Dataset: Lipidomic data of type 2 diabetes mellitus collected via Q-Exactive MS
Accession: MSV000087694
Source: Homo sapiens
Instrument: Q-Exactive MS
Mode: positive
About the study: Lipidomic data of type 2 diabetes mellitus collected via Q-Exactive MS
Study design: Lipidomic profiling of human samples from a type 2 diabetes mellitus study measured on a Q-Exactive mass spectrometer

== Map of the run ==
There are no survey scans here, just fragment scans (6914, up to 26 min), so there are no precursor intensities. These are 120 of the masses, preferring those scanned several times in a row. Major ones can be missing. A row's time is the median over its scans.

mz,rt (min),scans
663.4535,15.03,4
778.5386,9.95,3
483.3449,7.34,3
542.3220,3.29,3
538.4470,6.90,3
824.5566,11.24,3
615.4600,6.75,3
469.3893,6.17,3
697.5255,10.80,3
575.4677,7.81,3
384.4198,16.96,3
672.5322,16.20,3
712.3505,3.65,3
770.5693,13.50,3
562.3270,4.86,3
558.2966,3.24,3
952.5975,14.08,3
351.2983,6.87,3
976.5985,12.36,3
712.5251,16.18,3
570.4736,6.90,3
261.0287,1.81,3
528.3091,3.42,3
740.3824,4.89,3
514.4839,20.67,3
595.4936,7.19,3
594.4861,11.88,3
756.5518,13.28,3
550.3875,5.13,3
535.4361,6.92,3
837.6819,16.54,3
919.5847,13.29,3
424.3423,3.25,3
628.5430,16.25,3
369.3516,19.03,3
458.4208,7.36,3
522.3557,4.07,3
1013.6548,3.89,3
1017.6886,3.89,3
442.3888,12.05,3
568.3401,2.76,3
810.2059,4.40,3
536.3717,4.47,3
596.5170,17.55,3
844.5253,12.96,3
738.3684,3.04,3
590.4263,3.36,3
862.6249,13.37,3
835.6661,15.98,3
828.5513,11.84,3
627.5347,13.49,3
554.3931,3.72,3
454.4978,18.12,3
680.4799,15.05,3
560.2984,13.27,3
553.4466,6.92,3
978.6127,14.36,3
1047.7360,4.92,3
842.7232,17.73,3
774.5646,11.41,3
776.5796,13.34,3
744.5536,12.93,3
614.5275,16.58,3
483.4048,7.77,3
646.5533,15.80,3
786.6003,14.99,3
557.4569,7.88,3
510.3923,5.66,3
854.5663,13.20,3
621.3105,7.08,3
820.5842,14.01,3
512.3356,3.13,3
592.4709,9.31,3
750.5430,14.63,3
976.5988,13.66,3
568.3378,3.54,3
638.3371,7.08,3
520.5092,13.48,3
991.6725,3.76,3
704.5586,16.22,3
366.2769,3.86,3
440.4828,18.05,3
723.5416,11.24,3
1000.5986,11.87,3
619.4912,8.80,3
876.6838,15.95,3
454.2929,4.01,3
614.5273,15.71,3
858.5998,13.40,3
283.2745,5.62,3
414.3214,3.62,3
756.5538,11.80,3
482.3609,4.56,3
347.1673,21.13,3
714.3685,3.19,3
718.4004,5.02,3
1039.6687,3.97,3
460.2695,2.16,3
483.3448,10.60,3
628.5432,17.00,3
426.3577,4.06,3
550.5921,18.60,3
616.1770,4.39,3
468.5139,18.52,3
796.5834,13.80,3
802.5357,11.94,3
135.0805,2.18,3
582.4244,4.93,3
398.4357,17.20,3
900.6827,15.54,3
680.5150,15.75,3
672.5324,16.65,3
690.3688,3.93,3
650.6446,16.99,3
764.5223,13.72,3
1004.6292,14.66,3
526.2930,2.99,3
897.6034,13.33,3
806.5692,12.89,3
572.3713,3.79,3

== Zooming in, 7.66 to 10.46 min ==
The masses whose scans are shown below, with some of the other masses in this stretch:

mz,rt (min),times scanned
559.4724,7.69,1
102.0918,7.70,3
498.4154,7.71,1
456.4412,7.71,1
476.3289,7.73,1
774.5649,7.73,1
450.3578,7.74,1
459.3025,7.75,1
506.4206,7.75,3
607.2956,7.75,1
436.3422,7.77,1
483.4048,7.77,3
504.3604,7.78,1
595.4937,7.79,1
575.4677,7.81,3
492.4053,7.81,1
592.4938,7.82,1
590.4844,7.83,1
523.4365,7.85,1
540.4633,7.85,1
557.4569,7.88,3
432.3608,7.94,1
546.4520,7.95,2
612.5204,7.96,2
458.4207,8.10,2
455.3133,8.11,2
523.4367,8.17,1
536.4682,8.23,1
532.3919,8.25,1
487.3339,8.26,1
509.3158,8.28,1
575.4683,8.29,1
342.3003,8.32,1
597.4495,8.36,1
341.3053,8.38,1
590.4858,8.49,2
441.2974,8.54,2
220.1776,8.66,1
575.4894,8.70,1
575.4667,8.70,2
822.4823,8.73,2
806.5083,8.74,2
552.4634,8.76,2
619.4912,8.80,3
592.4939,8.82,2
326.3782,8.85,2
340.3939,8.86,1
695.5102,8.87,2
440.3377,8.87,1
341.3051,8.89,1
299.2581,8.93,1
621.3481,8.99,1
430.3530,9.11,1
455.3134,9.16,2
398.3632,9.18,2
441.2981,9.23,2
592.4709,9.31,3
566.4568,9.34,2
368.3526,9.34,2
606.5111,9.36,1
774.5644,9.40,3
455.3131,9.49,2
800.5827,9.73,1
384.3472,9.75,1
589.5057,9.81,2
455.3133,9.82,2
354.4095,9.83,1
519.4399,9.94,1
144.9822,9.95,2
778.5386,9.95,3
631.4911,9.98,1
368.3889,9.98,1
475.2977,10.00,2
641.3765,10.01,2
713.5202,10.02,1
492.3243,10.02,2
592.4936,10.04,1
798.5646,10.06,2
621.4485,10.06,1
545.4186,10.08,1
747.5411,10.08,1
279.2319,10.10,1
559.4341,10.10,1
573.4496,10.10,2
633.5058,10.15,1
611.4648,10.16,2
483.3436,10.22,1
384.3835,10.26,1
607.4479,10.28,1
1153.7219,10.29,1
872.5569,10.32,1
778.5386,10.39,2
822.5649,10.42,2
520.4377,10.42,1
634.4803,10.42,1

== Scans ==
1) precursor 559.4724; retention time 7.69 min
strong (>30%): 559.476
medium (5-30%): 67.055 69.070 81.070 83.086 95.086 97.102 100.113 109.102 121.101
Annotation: Ion formula probably C36H63O4+. This scan alone may not settle the call.

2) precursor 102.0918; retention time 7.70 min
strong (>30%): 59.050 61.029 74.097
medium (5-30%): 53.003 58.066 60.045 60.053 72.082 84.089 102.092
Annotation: Precursor loses CO to 74.097, C3H6 to 60.045. Fragments: 74.097 C4H12N+, 59.050 C3H7O+. Ion formula probably C5H12NO+.

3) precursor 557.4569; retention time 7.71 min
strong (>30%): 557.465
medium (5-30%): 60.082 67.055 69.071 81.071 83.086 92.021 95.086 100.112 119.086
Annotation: By mass alone: 100.112 C6H14N+, 95.086 C7H11+, 81.071 C6H9+, 69.071 C5H9+, 67.055 C5H7+. Formula: undetermined. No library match.

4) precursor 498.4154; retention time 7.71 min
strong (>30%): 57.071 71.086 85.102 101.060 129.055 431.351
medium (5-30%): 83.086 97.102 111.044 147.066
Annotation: By mass alone: 129.055 C6H9O3+, 101.060 C5H9O2+, 97.102 C7H13+, 85.102 C6H13+, 71.086 C5H11+. Formula: undetermined. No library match.

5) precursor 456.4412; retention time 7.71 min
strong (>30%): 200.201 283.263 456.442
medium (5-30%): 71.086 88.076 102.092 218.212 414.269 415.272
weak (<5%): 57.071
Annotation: Assigned ions: 218.212 C12H28NO2+, 200.201 C12H26NO+, 71.086 C5H11+, 57.071 C4H9+. Ion formula probably C28H58NO3+.

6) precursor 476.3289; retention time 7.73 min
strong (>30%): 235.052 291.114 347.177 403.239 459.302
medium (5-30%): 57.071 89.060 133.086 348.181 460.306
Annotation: Peaks explained: 459.302 C28H44O3P+, 291.114 C16H20O3P+, 57.071 C4H9+. Ion formula probably C28H47NO3P+.

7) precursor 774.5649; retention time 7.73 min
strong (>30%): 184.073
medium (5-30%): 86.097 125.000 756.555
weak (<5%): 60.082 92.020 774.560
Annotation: Precursor loses H2O to 756.555. Fragments: 756.555 C42H79NO8P+, 184.073 C5H15NO4P+, 125.000 C2H6O4P+, 86.097 C5H12N+. C42H81NO9P+; most likely C42H80NO9P as [M+H]+. No structure assigned. Likely class: Glycerophospholipids.

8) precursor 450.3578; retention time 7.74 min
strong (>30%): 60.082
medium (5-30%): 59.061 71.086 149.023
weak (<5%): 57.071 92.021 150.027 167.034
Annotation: Ion formula probably C27H48NO4+. This ion alone may not settle the call.

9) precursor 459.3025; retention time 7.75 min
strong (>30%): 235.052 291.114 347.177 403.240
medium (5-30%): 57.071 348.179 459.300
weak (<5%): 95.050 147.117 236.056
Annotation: Fragments: 235.052 C12H12O3P+, 57.071 C4H9+. C28H44O3P+; most likely C28H43O3P as [M+H]+. No structure assigned.

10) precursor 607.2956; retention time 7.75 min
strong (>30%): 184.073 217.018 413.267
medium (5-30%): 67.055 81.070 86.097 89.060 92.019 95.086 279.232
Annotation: By mass alone: 95.086 C7H11+, 89.060 C4H9O2+, 86.097 C5H12N+, 81.070 C6H9+, 67.055 C5H7+. Formula: undetermined. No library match.

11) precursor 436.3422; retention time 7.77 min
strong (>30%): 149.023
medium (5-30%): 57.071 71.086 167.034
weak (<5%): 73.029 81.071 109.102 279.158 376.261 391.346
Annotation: Assigned product ions: 167.034 C8H7O4+, 149.023 C8H5O3+, 71.086 C5H11+. C26H46NO4+; most likely C26H42O4 as [M+NH4]+. No structure assigned. Likely class: Benzene and substituted derivatives.
Candidates for C26H42O4 [M+NH4]+, with the chance of each:
  Dinonyl phthalate, CCCCCCCCCOC(=O)c1ccccc1C(=O)OCCCCCCCCC, p=0.11
  Octyl decyl phthalate, CCCCCCCCCCOC(=O)c1ccccc1C(=O)OCCCCCCCC, p=0.05
  1-O-heptyl 2-O-undecyl benzene-1,2-dicarboxylate, CCCCCCCCCCCOC(=O)c1ccccc1C(=O)OCCCCCCC, p=0.04
  bis(2-ethylheptyl) benzene-1,2-dicarboxylate, CCCCCC(CC)COC(=O)c1ccccc1C(=O)OCC(CC)CCCCC, p=0.03
  other, p=0.77

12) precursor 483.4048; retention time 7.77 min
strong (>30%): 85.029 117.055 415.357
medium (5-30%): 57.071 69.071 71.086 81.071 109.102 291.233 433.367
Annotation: By mass alone: 117.055 C5H9O3+, 85.029 C4H5O2+, 81.071 C6H9+, 71.086 C5H11+, 69.071 C5H9+. Formula: undetermined. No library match.

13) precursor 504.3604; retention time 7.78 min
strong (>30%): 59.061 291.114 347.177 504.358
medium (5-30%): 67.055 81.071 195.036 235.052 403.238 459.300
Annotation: By mass alone: 81.071 C6H9+, 67.055 C5H7+. Formula: undetermined. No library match.

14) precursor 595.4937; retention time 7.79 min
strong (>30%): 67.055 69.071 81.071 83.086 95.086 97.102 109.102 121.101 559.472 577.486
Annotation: Precursor loses H2O to 577.486. Fragment formulas: 559.472 C36H63O4+, 95.086 C7H11+, 81.071 C6H9+, 67.055 C5H7+. Ion formula probably C36H67O6+.

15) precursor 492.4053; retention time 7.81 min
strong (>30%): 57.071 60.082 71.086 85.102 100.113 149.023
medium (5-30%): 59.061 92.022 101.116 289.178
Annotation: Ion formula probably C30H54NO4+. This scan alone may not settle the call.

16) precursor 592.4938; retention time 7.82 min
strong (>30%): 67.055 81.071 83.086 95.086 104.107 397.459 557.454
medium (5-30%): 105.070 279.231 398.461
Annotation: The ion is C36H66NO5+. This scan alone may not settle the call.

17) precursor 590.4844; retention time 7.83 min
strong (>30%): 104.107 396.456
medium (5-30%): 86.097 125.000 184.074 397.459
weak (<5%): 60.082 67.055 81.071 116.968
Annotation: By mass alone: 104.107 C5H14NO+, 86.097 C5H12N+. Formula: undetermined. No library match.

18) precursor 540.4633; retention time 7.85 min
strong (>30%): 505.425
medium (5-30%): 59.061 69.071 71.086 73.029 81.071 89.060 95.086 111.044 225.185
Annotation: Fragments: 95.086 C7H11+, 81.071 C6H9+. Ion formula probably C32H62NO5+.

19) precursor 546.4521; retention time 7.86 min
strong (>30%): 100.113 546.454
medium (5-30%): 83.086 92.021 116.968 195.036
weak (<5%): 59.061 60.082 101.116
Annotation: Ranked ion formulas (unconfirmed): C34H60NO4+ 0.80. Under C34H60NO4+: assigned ions: 100.113 C6H14N+, 83.086 C6H11+. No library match.

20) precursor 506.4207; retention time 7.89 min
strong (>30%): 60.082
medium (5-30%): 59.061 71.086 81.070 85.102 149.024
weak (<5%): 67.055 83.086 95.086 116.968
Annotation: Ion formula probably C31H56NO4+. The call may need more than this one scan.

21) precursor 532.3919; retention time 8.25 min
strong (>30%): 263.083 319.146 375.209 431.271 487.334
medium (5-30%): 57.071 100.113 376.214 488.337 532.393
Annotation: Fragments: 487.334 C30H48O3P+, 431.271 C26H40O3P+, 375.209 C22H32O3P+, 319.146 C18H24O3P+. The ion is C32H55NO3P+.

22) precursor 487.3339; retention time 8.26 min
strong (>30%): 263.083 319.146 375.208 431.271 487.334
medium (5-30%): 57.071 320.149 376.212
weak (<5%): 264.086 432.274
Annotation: Fragment formulas: 431.271 C26H40O3P+, 375.208 C22H32O3P+, 319.146 C18H24O3P+, 263.083 C14H16O3P+, 57.071 C4H9+. C30H48O3P+; most likely C30H47O3P as [M+H]+. No structure assigned. Likely class: Benzene and substituted derivatives.
Candidates for C30H47O3P [M+H]+, with the chance of each:
  CCP(=O)(Oc1ccc(C(C)(C)C)cc1C(C)(C)C)Oc1ccc(C(C)(C)C)cc1C(C)(C)C (in silico), p=0.08
  bis(2,4-ditert-butyl-6-methylphenyl) hydrogen phosphite, Cc1cc(C(C)(C)C)cc(C(C)(C)C)c1OP(O)Oc1c(C)cc(C(C)(C)C)cc1C(C)(C)C, p=0.06
  bis(2,4-ditert-butylphenyl) ethyl phosphite, CCOP(Oc1ccc(C(C)(C)C)cc1C(C)(C)C)Oc1ccc(C(C)(C)C)cc1C(C)(C)C, p=0.04
  bis(2,6-ditert-butyl-4-methylphenyl) hydrogen phosphite, Cc1cc(C(C)(C)C)c(OP(O)Oc2c(C(C)(C)C)cc(C)cc2C(C)(C)C)c(C(C)(C)C)c1, p=0.04
  other, p=0.78

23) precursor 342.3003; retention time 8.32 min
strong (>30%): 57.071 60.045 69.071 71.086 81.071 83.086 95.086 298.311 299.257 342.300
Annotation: Assigned product ions: 298.311 C19H40NO+, 95.086 C7H11+, 81.071 C6H9+, 71.086 C5H11+, 69.071 C5H9+, 57.071 C4H9+. The ion is C20H40NO3+.

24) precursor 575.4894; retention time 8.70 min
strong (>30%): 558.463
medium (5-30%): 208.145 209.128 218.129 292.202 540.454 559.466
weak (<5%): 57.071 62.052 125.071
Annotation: Fragments: 558.463 C34H60N3O3+, 209.128 C11H17N2O2+. C34H63N4O3+; most likely C34H59N3O3 as [M+NH4]+. No structure assigned.
Candidates for C34H59N3O3 [M+NH4]+, with the chance of each:
  CCCCCCCCCCCCCCCCCC(=O)Nc1cc(NC(=O)C(C)(C)C)cc(NC(=O)C(C)(C)C)c1 (in silico), p=0.17
  other, p=0.83

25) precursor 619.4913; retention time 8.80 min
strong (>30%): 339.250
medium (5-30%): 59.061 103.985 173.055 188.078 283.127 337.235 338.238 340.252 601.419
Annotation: Ion formula probably C36H68NaO6+. This scan alone may not settle the call.

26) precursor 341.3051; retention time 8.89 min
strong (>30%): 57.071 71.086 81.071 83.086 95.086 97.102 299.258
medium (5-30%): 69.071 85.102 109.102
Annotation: Fragments: 299.258 C18H35O3+, 81.071 C6H9+, 71.086 C5H11+, 57.071 C4H9+. C21H41O3+; most likely C21H40O3 as [M+H]+. No structure assigned.

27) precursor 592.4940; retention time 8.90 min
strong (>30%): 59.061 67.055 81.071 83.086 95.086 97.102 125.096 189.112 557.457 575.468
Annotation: Peaks explained: 575.468 C36H63O5+, 557.457 C36H61O4+, 125.096 C8H13O+, 97.102 C7H13+. Ion formula probably C36H66NO5+.

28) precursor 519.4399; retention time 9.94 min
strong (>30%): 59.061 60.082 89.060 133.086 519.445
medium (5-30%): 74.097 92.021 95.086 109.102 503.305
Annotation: By mass alone: 109.102 C8H13+, 95.086 C7H11+, 89.060 C4H9O2+, 74.097 C4H12N+. Formula: undetermined. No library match.

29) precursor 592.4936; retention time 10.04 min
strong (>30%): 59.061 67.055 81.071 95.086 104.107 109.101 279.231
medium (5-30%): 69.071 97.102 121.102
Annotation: Assigned product ions: 121.102 C9H13+, 109.101 C8H13+, 95.086 C7H11+, 81.071 C6H9+, 69.071 C5H9+, 67.055 C5H7+. The ion is C36H66NO5+.

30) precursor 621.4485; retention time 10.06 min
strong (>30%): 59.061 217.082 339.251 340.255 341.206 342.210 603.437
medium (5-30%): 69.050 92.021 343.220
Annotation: Formula: undetermined. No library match.

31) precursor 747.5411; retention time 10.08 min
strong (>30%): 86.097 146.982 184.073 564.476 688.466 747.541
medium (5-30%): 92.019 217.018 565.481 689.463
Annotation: Assigned ions: 146.982 C2H5NaO4P+, 86.097 C5H12N+. C41H77N2NaO6P+; most likely C41H77N2O6P as [M+Na]+. No structure assigned.

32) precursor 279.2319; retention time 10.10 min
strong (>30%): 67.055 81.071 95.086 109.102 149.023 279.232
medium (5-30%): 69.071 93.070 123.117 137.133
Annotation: Peaks explained: 95.086 C7H11+, 81.071 C6H9+, 67.055 C5H7+. The ion is C18H31O2+. Likely class: Fatty Acyls.

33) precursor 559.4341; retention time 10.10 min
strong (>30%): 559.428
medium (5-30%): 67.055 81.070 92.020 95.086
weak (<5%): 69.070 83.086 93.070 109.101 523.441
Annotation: By mass alone: 95.086 C7H11+, 93.070 C7H9+, 81.070 C6H9+, 69.070 C5H9+, 67.055 C5H7+. Ranked ion formulas (unconfirmed): C35H59O5+ 0.14. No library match.

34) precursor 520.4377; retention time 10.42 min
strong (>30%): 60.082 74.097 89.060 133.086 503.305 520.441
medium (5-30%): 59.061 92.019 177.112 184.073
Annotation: By mass alone: 89.060 C4H9O2+, 74.097 C4H12N+. Formula: undetermined. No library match.

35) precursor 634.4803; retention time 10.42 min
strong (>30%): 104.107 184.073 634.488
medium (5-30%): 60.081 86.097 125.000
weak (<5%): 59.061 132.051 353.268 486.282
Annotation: By mass alone: 104.107 C5H14NO+, 86.097 C5H12N+, 60.081 C3H10N+. Formula: undetermined. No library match.

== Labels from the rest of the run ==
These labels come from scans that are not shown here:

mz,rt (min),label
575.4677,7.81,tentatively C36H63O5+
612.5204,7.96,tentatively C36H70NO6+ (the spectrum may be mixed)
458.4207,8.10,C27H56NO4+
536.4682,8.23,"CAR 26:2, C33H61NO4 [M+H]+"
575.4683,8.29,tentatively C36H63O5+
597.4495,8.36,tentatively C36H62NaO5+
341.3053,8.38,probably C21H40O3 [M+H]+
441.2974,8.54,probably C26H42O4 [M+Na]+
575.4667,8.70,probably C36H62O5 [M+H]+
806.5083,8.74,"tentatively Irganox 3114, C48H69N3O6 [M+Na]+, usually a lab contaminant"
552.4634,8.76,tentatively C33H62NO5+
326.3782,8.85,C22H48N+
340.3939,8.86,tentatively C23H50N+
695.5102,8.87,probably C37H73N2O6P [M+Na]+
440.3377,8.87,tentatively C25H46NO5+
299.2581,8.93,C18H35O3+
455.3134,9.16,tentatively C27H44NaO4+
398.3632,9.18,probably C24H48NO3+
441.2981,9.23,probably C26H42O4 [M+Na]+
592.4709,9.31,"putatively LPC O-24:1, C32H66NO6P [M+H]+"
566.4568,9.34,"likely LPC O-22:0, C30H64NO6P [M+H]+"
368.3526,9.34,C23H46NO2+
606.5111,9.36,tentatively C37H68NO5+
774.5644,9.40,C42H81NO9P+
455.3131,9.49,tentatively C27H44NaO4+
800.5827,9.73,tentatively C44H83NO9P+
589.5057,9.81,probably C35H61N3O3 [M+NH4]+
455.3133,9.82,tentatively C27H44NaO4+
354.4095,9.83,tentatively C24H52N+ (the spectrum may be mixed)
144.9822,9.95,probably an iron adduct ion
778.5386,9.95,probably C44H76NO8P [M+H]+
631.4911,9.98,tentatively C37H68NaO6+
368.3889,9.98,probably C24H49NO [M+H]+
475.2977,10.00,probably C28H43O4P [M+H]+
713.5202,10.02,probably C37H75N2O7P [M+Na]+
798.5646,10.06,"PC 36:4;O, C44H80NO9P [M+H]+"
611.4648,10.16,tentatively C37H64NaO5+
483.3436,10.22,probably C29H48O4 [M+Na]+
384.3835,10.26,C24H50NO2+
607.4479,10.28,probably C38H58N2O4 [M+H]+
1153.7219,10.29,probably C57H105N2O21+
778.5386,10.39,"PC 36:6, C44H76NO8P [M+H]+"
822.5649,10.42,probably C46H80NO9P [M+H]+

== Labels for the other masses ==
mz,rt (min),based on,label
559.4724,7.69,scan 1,tentatively C36H63O4+
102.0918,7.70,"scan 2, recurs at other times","tentatively C5H12NO+ (perhaps background, or a peak's tail)"
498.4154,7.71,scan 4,no label
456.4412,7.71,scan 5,tentatively C28H58NO3+
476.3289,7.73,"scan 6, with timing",probably [M+NH4]+ of the molecule that gives 459.3025 (C28H43O3P)
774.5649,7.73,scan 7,probably C42H80NO9P [M+H]+
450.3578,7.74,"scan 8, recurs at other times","tentatively C27H48NO4+ (perhaps background, or a peak's tail)"
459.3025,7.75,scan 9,probably C28H43O3P [M+H]+
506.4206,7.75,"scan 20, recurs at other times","tentatively C31H56NO4+ (perhaps background, or a peak's tail)"
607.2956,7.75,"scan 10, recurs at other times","no label (perhaps background, or a peak's tail)"
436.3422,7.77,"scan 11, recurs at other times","probably C26H42O4 [M+NH4]+ (perhaps background, or a peak's tail)"
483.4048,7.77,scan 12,no label
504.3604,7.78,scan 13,no label
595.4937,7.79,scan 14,tentatively C36H67O6+
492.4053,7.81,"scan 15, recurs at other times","tentatively C30H54NO4+ (perhaps background, or a peak's tail)"
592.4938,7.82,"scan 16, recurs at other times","probably C36H66NO5+ (perhaps background, or a peak's tail)"
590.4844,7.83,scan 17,no label
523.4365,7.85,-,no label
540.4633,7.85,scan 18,tentatively C32H62NO5+
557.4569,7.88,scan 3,no label
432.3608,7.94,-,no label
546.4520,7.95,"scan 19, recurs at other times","no label (perhaps background, or a peak's tail)"
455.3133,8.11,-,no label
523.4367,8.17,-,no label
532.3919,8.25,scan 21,C32H55NO3P+
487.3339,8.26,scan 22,probably C30H47O3P [M+H]+
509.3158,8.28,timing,probably [M+Na]+ of the molecule that gives 487.3339 (C30H47O3P)
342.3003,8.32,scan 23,C20H40NO3+
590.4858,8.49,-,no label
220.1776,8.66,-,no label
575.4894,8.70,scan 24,probably C34H59N3O3 [M+NH4]+
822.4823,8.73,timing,"probably [M+K]+ of the molecule that gives 806.5083 (tentatively Irganox 3114), usually a lab contaminant"
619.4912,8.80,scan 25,tentatively C36H68NaO6+
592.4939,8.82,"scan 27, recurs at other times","tentatively C36H66NO5+ (perhaps background, or a peak's tail)"
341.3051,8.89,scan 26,probably C21H40O3 [M+H]+
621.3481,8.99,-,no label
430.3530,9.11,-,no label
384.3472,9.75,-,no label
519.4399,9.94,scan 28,no label
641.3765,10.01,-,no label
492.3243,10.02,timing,probably [M+NH4]+ of the molecule that gives 475.2977 (C28H43O4P)
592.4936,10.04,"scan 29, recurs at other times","C36H66NO5+ (perhaps background, or a peak's tail)"
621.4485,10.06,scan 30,no label
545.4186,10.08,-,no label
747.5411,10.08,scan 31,probably C41H77N2O6P [M+Na]+
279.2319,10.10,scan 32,C18H31O2+
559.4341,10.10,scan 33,no label
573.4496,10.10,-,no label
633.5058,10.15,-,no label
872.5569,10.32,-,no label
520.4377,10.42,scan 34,no label
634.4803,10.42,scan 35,no label

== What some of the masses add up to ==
- At 7.75 min, 2 masses probably come from one molecule, C28H43O3P: 459.3025 [M+H]+ and 476.3289 [M+NH4]+.
- At 8.26 min, 2 masses probably come from one molecule, C30H47O3P: 487.3339 [M+H]+ and 509.3158 [M+Na]+.
- At 8.74 min, 2 masses probably come from one molecule, tentatively Irganox 3114 (C48H69N3O6), usually a lab contaminant: 806.5083 [M+Na]+ and 822.4823 [M+K]+.
- At 10.00 min, 2 masses probably come from one molecule, C28H43O4P: 475.2977 [M+H]+ and 492.3243 [M+NH4]+.